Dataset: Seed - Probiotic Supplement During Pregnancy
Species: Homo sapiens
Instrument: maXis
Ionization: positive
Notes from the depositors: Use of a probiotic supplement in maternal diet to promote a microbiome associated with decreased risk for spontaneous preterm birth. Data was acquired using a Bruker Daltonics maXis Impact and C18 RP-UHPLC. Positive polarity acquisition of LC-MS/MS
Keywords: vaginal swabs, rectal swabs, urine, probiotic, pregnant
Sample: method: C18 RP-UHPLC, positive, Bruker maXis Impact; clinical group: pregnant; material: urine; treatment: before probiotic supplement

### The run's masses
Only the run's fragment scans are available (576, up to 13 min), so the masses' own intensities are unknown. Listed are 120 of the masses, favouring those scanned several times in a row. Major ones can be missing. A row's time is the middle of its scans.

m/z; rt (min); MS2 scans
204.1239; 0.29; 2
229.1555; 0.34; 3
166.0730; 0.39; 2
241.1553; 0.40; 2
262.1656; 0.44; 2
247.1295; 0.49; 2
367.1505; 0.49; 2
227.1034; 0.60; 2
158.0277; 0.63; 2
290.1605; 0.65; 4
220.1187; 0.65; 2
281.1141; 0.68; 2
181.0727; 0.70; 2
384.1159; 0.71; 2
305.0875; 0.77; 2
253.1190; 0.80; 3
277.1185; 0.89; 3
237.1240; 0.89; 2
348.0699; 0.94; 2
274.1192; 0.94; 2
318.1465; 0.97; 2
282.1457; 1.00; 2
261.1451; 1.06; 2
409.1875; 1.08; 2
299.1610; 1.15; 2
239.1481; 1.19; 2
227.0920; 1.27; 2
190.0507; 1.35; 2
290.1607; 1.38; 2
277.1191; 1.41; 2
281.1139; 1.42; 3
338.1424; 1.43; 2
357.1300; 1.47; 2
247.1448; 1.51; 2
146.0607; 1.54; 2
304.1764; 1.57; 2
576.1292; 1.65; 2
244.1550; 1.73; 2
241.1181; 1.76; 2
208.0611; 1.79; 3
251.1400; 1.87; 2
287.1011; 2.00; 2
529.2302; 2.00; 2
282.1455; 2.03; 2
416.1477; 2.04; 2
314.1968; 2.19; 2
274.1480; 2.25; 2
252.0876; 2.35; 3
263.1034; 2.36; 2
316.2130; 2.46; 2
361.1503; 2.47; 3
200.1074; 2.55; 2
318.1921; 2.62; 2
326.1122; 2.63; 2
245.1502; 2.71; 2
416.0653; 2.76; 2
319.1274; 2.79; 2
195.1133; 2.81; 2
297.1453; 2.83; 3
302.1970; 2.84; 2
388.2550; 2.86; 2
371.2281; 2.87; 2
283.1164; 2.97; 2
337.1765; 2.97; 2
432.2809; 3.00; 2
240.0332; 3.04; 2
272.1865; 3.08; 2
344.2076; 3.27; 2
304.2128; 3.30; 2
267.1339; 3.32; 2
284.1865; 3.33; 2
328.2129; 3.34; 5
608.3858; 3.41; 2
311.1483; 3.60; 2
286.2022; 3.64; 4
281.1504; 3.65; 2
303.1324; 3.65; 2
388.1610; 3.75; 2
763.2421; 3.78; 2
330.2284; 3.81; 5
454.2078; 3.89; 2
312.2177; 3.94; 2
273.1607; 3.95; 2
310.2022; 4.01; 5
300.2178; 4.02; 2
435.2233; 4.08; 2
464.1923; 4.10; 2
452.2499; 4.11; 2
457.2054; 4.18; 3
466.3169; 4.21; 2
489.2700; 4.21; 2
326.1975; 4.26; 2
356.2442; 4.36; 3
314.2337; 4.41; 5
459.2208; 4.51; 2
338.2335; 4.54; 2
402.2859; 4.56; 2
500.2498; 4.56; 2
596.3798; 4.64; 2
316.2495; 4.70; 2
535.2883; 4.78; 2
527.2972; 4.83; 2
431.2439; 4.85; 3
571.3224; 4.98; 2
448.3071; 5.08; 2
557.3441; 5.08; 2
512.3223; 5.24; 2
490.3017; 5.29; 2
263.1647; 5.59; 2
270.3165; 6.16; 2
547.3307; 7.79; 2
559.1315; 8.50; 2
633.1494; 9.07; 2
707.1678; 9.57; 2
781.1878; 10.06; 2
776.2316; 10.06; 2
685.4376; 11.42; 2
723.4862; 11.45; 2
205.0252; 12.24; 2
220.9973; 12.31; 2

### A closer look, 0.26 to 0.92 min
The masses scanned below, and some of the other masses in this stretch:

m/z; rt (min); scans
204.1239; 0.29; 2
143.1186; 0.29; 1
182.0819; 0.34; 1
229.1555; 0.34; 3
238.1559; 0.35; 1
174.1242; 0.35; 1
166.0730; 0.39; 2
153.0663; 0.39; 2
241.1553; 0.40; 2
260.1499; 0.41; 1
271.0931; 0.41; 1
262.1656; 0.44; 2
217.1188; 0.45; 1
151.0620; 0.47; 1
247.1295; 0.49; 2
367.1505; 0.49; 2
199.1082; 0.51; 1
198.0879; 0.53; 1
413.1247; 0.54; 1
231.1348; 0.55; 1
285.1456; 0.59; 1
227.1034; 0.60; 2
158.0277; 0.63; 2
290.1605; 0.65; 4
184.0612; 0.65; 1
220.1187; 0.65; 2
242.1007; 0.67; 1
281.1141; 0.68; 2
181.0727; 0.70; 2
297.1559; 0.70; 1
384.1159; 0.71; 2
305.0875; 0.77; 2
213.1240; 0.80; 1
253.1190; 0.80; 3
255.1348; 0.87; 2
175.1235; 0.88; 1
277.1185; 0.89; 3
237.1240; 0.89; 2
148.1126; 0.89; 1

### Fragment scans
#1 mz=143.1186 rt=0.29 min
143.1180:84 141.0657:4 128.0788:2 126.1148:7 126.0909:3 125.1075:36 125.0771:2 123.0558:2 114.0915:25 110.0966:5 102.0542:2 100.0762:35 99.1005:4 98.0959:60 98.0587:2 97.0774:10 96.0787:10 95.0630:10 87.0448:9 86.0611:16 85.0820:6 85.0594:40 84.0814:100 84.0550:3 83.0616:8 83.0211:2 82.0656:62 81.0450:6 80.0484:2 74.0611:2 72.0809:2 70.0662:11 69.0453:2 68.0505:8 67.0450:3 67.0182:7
Ion formula C7H15N2O+; adduct and structure open.
Peaks:
  143.1180: precursor
  125.1075: C7H13N2+
  114.0915: C6H12NO+
  100.0762: C5H10NO+
  98.0959: C6H12N+
  97.0774: C5H9N2+
  84.0814: C5H10N+
  83.0616: C4H7N2+
  82.0656: C5H8N+
  81.0450: C4H5N2+
  70.0662: C4H8N+
  68.0505: C4H6N+
  67.0182: C4H3O+

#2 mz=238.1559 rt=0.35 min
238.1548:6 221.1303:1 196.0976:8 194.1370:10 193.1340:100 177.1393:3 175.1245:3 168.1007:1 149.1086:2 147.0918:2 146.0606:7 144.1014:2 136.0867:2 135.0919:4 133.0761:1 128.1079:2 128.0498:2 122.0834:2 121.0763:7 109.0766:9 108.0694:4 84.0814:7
C12H20N3O2+; most likely C12H19N3O2 as [M+H]+. No structure assigned.
Peaks:
  238.1548: precursor
  193.1340: C11H17N2O+
  146.0606: C9H8NO+
  121.0763: C7H9N2+
  109.0766: C6H9N2+
  84.0814: C5H10N+

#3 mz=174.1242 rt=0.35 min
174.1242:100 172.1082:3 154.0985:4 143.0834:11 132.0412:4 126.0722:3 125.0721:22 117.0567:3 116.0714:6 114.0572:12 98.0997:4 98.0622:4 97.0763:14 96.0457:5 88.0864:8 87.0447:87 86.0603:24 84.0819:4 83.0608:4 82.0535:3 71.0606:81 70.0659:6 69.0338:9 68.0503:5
C7H16N3O2+; most likely C7H15N3O2 as [M+H]+. No structure assigned.
Peaks:
  174.1242: precursor
  125.0721: C6H9N2O+
  116.0714: C5H10NO2+
  97.0763: C5H9N2+
  96.0457: C5H6NO+
  88.0864: C3H10N3+
  87.0447: C4H7O2+
  86.0603: C4H8NO+
  84.0819: C5H10N+
  83.0608: C4H7N2+
  71.0606: C3H7N2+
  70.0659: C4H8N+
  69.0338: C4H5O+
  68.0503: C4H6N+

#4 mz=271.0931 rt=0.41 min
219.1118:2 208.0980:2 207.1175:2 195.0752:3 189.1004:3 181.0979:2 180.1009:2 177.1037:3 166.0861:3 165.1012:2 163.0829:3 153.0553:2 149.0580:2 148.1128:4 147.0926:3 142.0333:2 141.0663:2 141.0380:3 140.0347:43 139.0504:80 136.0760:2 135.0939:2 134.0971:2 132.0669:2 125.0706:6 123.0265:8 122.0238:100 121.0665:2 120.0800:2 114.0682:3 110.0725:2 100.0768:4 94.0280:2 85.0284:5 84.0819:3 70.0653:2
C11H15N2O6+; most likely C11H14N2O6 as [M+H]+. No structure assigned.
Chance of each structure for C11H14N2O6 [M+H]+:
  NC(=O)c1cccn(C2OC(CO)C(O)C2O)c1=O (25%)
  1 Beta-ribofuranosylpyridin-4-one 3-carboxamide, NC(=O)c1cn(C2OC(CO)C(O)C2O)ccc1=O (7%)
  not listed (68%)
Peaks:
  140.0347: C6H6NO3+
  139.0504: C6H7N2O2+
  125.0706: C6H9N2O+
  122.0238: C6H4NO2+
  100.0768: C5H10NO+
  85.0284: C4H5O2+

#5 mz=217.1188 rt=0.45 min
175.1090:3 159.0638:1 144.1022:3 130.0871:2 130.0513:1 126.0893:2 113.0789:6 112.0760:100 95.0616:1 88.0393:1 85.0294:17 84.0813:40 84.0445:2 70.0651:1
C9H17N2O4+; most likely C9H16N2O4 as [M+H]+. No structure assigned.
Chance of each structure for C9H16N2O4 [M+H]+:
  2-acetamido-6-formamidohexanoic acid, CC(=O)NC(CCCCNC=O)C(=O)O (in silico) (15%)
  2,5-Bis(acetylamino)pentanoic acid, CC(=O)NCCCC(NC(C)=O)C(=O)O (3%)
  6-acetamido-2-formamidohexanoic acid, CC(=O)NCCCCC(NC=O)C(=O)O (3%)
  not listed (79%)
Peaks:
  112.0760: C6H10NO+
  85.0294: C4H5O2+
  84.0813: C5H10N+

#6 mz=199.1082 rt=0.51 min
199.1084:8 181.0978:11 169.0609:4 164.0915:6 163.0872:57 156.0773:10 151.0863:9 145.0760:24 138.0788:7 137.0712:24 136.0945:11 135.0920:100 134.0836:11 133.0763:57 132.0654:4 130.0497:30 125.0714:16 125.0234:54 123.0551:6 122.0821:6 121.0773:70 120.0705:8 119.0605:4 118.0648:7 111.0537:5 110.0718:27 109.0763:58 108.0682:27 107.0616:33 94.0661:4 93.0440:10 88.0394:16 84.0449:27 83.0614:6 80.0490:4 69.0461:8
C9H15N2O3+; most likely C9H14N2O3 as [M+H]+. No structure assigned.
Chance of each structure for C9H14N2O3 [M+H]+:
  2-Methyl-3-(2',3',4'-trihydroxybutyl)pyrazine, Cc1nccnc1CC(O)C(O)CO (36%)
  4-(6-methylpyrazin-2-yl)butane-1,2,3-triol, Cc1cncc(CC(O)C(O)CO)n1 (17%)
  not listed (47%)
Peaks:
  199.1084: precursor
  181.0978: C9H13N2O2+
  169.0609: C7H9N2O3+
  163.0872: C9H11N2O+
  151.0863: C8H11N2O+
  145.0760: C9H9N2+
  137.0712: C7H9N2O+
  135.0920: C8H11N2+
  134.0836: C8H10N2+•
  133.0763: C8H9N2+
  132.0654: C5H10NO3+
  130.0497: C5H8NO3+
  125.0714: C6H9N2O+
  125.0234: C6H5O3+
  123.0551: C6H7N2O+
  121.0773: C7H9N2+
  118.0648: C8H8N+
  109.0763: C6H9N2+
  108.0682: C6H8N2+•
  107.0616: C6H7N2+
  94.0661: C6H8N+
  88.0394: C3H6NO2+
  84.0449: C4H6NO+
  83.0614: C4H7N2+
  80.0490: C5H6N+

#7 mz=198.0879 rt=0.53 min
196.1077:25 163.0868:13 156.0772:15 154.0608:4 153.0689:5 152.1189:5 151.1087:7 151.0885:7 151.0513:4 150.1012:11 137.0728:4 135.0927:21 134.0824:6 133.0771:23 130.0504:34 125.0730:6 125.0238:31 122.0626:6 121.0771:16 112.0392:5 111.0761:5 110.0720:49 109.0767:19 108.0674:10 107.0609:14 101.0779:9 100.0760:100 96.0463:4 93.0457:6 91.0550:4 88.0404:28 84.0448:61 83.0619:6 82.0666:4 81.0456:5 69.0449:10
C8H12N3O3+; most likely C8H11N3O3 as [M+H]+. No structure assigned.
Chance of each structure for C8H11N3O3 [M+H]+:
  N-Acetylhistidine, CC(=O)NC(Cc1cnc[nH]1)C(=O)O (27%)
  2-acetamido-3-pyrazol-1-ylpropanoic acid, CC(=O)NC(Cn1cccn1)C(=O)O (in silico) (14%)
  not listed (59%)
Peaks:
  156.0772: C6H10N3O2+
  130.0504: C5H8NO3+
  125.0238: C6H5O3+
  121.0771: C7H9N2+
  112.0392: C5H6NO2+
  110.0720: C5H8N3+
  109.0767: C6H9N2+
  107.0609: C6H7N2+
  100.0760: C5H10NO+
  93.0457: C5H5N2+
  91.0550: C7H7+
  88.0404: C3H6NO2+
  84.0448: C4H6NO+
  81.0456: C4H5N2+
  69.0449: C3H5N2+

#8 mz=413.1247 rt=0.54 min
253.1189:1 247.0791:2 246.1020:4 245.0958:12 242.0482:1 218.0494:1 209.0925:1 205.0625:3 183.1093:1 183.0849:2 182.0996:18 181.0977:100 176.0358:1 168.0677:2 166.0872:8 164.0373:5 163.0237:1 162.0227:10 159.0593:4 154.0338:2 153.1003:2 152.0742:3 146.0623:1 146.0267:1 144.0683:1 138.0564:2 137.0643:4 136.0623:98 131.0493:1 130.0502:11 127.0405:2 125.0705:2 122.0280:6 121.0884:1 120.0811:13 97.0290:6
C15H21N6O6S+; most likely C15H20N6O6S as [M+H]+. No structure assigned.
Chance of each structure for C15H20N6O6S [M+H]+:
  CC(=O)NC(CSCC1OC(n2cnc3c(N)ncnc32)C(O)C1O)C(=O)O (in silico) (22%)
  not listed (78%)
Peaks:
  245.0958: C10H17N2O3S+
  181.0977: C9H13N2O2+
  166.0872: C9H12NO2+
  162.0227: C5H8NO3S+
  136.0623: C5H6N5+
  130.0502: C5H8NO3+
  122.0280: C3H8NO2S+
  120.0811: C8H10N+
  97.0290: C5H5O2+

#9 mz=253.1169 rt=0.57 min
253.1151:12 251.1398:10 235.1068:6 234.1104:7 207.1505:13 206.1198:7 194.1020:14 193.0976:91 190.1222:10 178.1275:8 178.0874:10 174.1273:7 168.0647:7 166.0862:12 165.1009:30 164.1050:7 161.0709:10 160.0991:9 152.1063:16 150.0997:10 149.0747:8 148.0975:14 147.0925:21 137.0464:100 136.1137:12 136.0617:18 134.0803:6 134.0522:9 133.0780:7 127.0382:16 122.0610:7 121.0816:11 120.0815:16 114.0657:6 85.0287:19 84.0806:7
Ion formula C10H18N2NaO4+; adduct and structure open. Another ion of the same compound would help confirm this.
Peaks:
  253.1151: precursor
  235.1068: C10H16N2NaO3+
  193.0976: C10H13N2O2+
  178.0874: C10H12NO2+
  168.0647: C6H11NNaO3+
  166.0862: C9H12NO2+
  165.1009: C7H14N2NaO+
  164.1050: C8H15NNaO+
  161.0709: C9H9N2O+
  148.0975: C6H14NO3+
  147.0925: C9H11N2+
  136.0617: C4H10NO4+
  122.0610: C7H8NO+
  120.0815: C8H10N+
  85.0287: C4H5O2+
  84.0806: C5H10N+

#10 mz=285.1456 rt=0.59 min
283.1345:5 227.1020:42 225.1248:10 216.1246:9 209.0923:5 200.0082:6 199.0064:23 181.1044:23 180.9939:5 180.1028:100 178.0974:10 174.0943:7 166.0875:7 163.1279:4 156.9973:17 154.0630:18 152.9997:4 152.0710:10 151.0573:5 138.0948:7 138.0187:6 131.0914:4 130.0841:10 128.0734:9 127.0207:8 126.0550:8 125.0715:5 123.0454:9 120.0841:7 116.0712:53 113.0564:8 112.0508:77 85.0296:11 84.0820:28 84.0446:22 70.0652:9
Fragments with one fitting formula: 166.0875 C9H12NO2+, 116.0712 C5H10NO2+, 112.0508 C4H6N3O+, 85.0296 C4H5O2+, 84.0446 C4H6NO+, 70.0652 C4H8N+.

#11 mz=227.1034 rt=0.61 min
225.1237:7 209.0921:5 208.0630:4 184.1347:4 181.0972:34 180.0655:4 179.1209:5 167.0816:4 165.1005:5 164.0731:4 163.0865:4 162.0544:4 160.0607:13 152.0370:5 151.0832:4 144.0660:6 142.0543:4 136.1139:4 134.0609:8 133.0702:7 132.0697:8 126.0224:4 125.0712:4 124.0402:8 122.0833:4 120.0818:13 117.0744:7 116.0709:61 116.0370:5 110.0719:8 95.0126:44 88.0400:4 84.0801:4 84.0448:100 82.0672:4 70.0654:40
Ion formula C10H15N2O4+; adduct and structure open. Class: Carboxylic acids and derivatives.
Peaks:
  209.0921: C10H13N2O3+
  181.0972: C9H13N2O2+
  167.0816: C8H11N2O2+
  160.0607: C6H10NO4+
  144.0660: C6H10NO3+
  134.0609: C8H8NO+
  125.0712: C6H9N2O+
  124.0402: C6H6NO2+
  120.0818: C8H10N+
  116.0709: C5H10NO2+
  95.0126: C5H3O2+
  84.0448: C4H6NO+
  70.0654: C4H8N+

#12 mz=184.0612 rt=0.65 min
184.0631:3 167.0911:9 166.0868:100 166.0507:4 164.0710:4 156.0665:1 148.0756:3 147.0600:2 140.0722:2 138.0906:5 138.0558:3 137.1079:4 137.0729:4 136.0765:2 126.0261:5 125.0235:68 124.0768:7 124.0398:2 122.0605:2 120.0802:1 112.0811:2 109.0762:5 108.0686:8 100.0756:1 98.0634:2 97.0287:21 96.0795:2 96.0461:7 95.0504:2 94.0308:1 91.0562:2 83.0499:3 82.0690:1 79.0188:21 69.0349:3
Ion formula C8H10NO4+; adduct and structure open.
Peaks:
  184.0631: precursor
  125.0235: C6H5O3+
  97.0287: C5H5O2+
  79.0188: C5H3O+

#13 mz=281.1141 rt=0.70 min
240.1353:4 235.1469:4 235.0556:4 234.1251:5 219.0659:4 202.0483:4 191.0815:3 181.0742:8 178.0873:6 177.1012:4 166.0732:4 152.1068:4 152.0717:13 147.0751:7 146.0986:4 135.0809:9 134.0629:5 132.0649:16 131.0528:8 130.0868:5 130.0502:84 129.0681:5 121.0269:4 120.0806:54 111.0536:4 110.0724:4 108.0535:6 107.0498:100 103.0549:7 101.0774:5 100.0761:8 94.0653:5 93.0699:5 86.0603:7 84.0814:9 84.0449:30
C13H17N2O5+; most likely C13H16N2O5 as [M+H]+. No structure assigned. Class: Carboxylic acids and derivatives. This scan alone may not settle the call.
Chance of each structure for C13H16N2O5 [M+H]+:
  3-hydroxyphenylacetoylglutamine, NC(=O)CCC(NC(=O)Cc1cccc(O)c1)C(=O)O (6%)
  NC(=O)CCC(NC(=O)Cc1ccc(O)cc1)C(=O)O (in silico) (4%)
  not listed (90%)
Peaks:
  178.0873: C10H12NO2+
  152.1068: C9H14NO+
  152.0717: C8H10NO2+
  135.0809: C9H11O+
  130.0868: C6H12NO2+
  130.0502: C5H8NO3+
  120.0806: C8H10N+
  107.0498: C7H7O+
  103.0549: C8H7+
  100.0761: C5H10NO+
  94.0653: C6H8N+
  93.0699: C7H9+
  86.0603: C4H8NO+
  84.0814: C5H10N+
  84.0449: C4H6NO+

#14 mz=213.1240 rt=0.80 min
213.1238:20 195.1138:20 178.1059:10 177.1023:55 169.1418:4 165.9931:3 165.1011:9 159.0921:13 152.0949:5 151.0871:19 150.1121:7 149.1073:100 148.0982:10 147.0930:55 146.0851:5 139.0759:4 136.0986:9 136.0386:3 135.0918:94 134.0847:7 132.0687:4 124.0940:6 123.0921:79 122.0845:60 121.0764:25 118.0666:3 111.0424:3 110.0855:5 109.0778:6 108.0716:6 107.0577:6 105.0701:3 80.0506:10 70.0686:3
C10H17N2O3+; most likely C10H16N2O3 as [M+H]+. No structure assigned.
Chance of each structure for C10H16N2O3 [M+H]+:
  4-(5,6-dimethylpyrazin-2-yl)butane-1,2,3-triol, Cc1ncc(CC(O)C(O)CO)nc1C (13%)
  Cc1cnc(C)c(CC(O)C(O)CO)n1 (in silico) (6%)
  Cc1cnc(CC(O)C(O)CO)c(C)n1 (in silico) (3%)
  not listed (78%)
Peaks:
  213.1238: precursor
  195.1138: C10H15N2O2+
  177.1023: C10H13N2O+
  159.0921: C10H11N2+
  151.0871: C8H11N2O+
  149.1073: C9H13N2+
  147.0930: C9H11N2+
  135.0918: C8H11N2+
  123.0921: C7H11N2+
  122.0845: C7H10N2+•
  121.0764: C7H9N2+
  80.0506: C5H6N+

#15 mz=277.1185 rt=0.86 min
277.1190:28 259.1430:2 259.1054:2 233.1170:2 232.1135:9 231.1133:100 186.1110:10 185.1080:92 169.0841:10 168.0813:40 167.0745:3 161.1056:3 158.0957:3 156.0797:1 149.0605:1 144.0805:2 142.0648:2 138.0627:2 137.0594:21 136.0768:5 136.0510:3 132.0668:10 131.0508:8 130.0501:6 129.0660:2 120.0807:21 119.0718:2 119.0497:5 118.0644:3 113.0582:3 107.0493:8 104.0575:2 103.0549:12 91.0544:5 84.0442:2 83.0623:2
C14H17N2O4+; most likely C14H16N2O4 as [M+H]+. No structure assigned. Class: Carboxylic acids and derivatives.
Chance of each structure for C14H16N2O4 [M+H]+:
  N#CCCC(NC(Cc1ccccc1)C(=O)O)C(=O)O (in silico) (16%)
  not listed (84%)
Peaks:
  277.1190: precursor
  231.1133: C13H15N2O2+
  185.1080: C12H13N2+
  168.0813: C12H10N+
  137.0594: C8H9O2+
  136.0768: C8H10NO+
  132.0668: C5H10NO3+
  130.0501: C5H8NO3+
  120.0807: C8H10N+
  119.0497: C8H7O+
  107.0493: C7H7O+
  103.0549: C8H7+
  91.0544: C7H7+

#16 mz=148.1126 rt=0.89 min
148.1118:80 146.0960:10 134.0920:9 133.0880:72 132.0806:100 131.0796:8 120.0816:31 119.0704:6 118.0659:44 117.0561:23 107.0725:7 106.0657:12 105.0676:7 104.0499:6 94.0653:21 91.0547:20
C10H14N+; most likely C10H13N as [M+H]+. No structure assigned.
Chance of each structure for C10H13N [M+H]+:
  Actinidine, Cc1cncc2c1CCC2C (11%)
  not listed (89%)
Peaks:
  148.1118: precursor
  132.0806: C9H10N+
  120.0816: C8H10N+
  118.0659: C8H8N+
  106.0657: C7H8N+
  104.0499: C7H6N+
  94.0653: C6H8N+
  91.0547: C7H7+

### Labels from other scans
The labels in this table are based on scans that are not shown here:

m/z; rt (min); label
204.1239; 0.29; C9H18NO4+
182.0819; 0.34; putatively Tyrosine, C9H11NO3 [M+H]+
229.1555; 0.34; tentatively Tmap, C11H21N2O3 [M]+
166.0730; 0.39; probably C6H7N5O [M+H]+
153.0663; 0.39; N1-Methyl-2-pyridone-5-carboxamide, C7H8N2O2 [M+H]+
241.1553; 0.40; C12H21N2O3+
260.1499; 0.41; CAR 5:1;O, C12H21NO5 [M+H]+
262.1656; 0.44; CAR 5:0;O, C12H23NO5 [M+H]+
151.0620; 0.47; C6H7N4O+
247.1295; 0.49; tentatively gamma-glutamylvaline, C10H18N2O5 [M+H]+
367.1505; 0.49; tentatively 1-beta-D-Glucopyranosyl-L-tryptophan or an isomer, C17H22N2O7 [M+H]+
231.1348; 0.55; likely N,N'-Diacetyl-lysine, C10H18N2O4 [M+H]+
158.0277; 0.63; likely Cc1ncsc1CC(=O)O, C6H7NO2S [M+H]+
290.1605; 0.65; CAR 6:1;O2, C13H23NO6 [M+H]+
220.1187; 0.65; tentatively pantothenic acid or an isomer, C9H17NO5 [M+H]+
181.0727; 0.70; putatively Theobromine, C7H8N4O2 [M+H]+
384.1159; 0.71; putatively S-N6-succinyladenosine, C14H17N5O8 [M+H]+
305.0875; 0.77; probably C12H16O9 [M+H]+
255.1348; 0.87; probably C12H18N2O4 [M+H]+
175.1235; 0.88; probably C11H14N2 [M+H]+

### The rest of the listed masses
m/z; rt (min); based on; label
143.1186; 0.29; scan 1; C7H15N2O+
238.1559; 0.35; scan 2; probably C12H19N3O2 [M+H]+
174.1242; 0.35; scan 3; probably C7H15N3O2 [M+H]+
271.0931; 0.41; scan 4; probably C11H14N2O6 [M+H]+
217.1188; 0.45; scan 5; probably C9H16N2O4 [M+H]+
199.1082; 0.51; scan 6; probably C9H14N2O3 [M+H]+
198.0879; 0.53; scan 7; probably C8H11N3O3 [M+H]+
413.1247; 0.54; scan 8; probably C15H20N6O6S [M+H]+
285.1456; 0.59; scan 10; no label
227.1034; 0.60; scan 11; C10H15N2O4+
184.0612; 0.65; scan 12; C8H10NO4+
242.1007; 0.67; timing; probably [M+Na]+ of the molecule that gives 220.1187 (tentatively pantothenic acid or an isomer)
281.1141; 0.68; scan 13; probably C13H16N2O5 [M+H]+
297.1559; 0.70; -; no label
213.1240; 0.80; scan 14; probably C10H16N2O3 [M+H]+
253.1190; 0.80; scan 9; probably C10H18N2NaO4+
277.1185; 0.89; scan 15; probably C14H16N2O4 [M+H]+
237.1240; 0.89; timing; probably [M+H-H2O]+ of the molecule that gives 255.1348 (C12H18N2O4)
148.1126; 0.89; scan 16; probably C10H13N [M+H]+

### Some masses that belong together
- At 0.65 min, 2 masses probably come from one molecule, tentatively pantothenic acid or an isomer (C9H17NO5): 220.1187 [M+H]+ and 242.1007 [M+Na]+.
- At 0.87 min, 2 masses probably come from one molecule, C12H18N2O4: 255.1348 [M+H]+ and 237.1240 [M+H-H2O]+.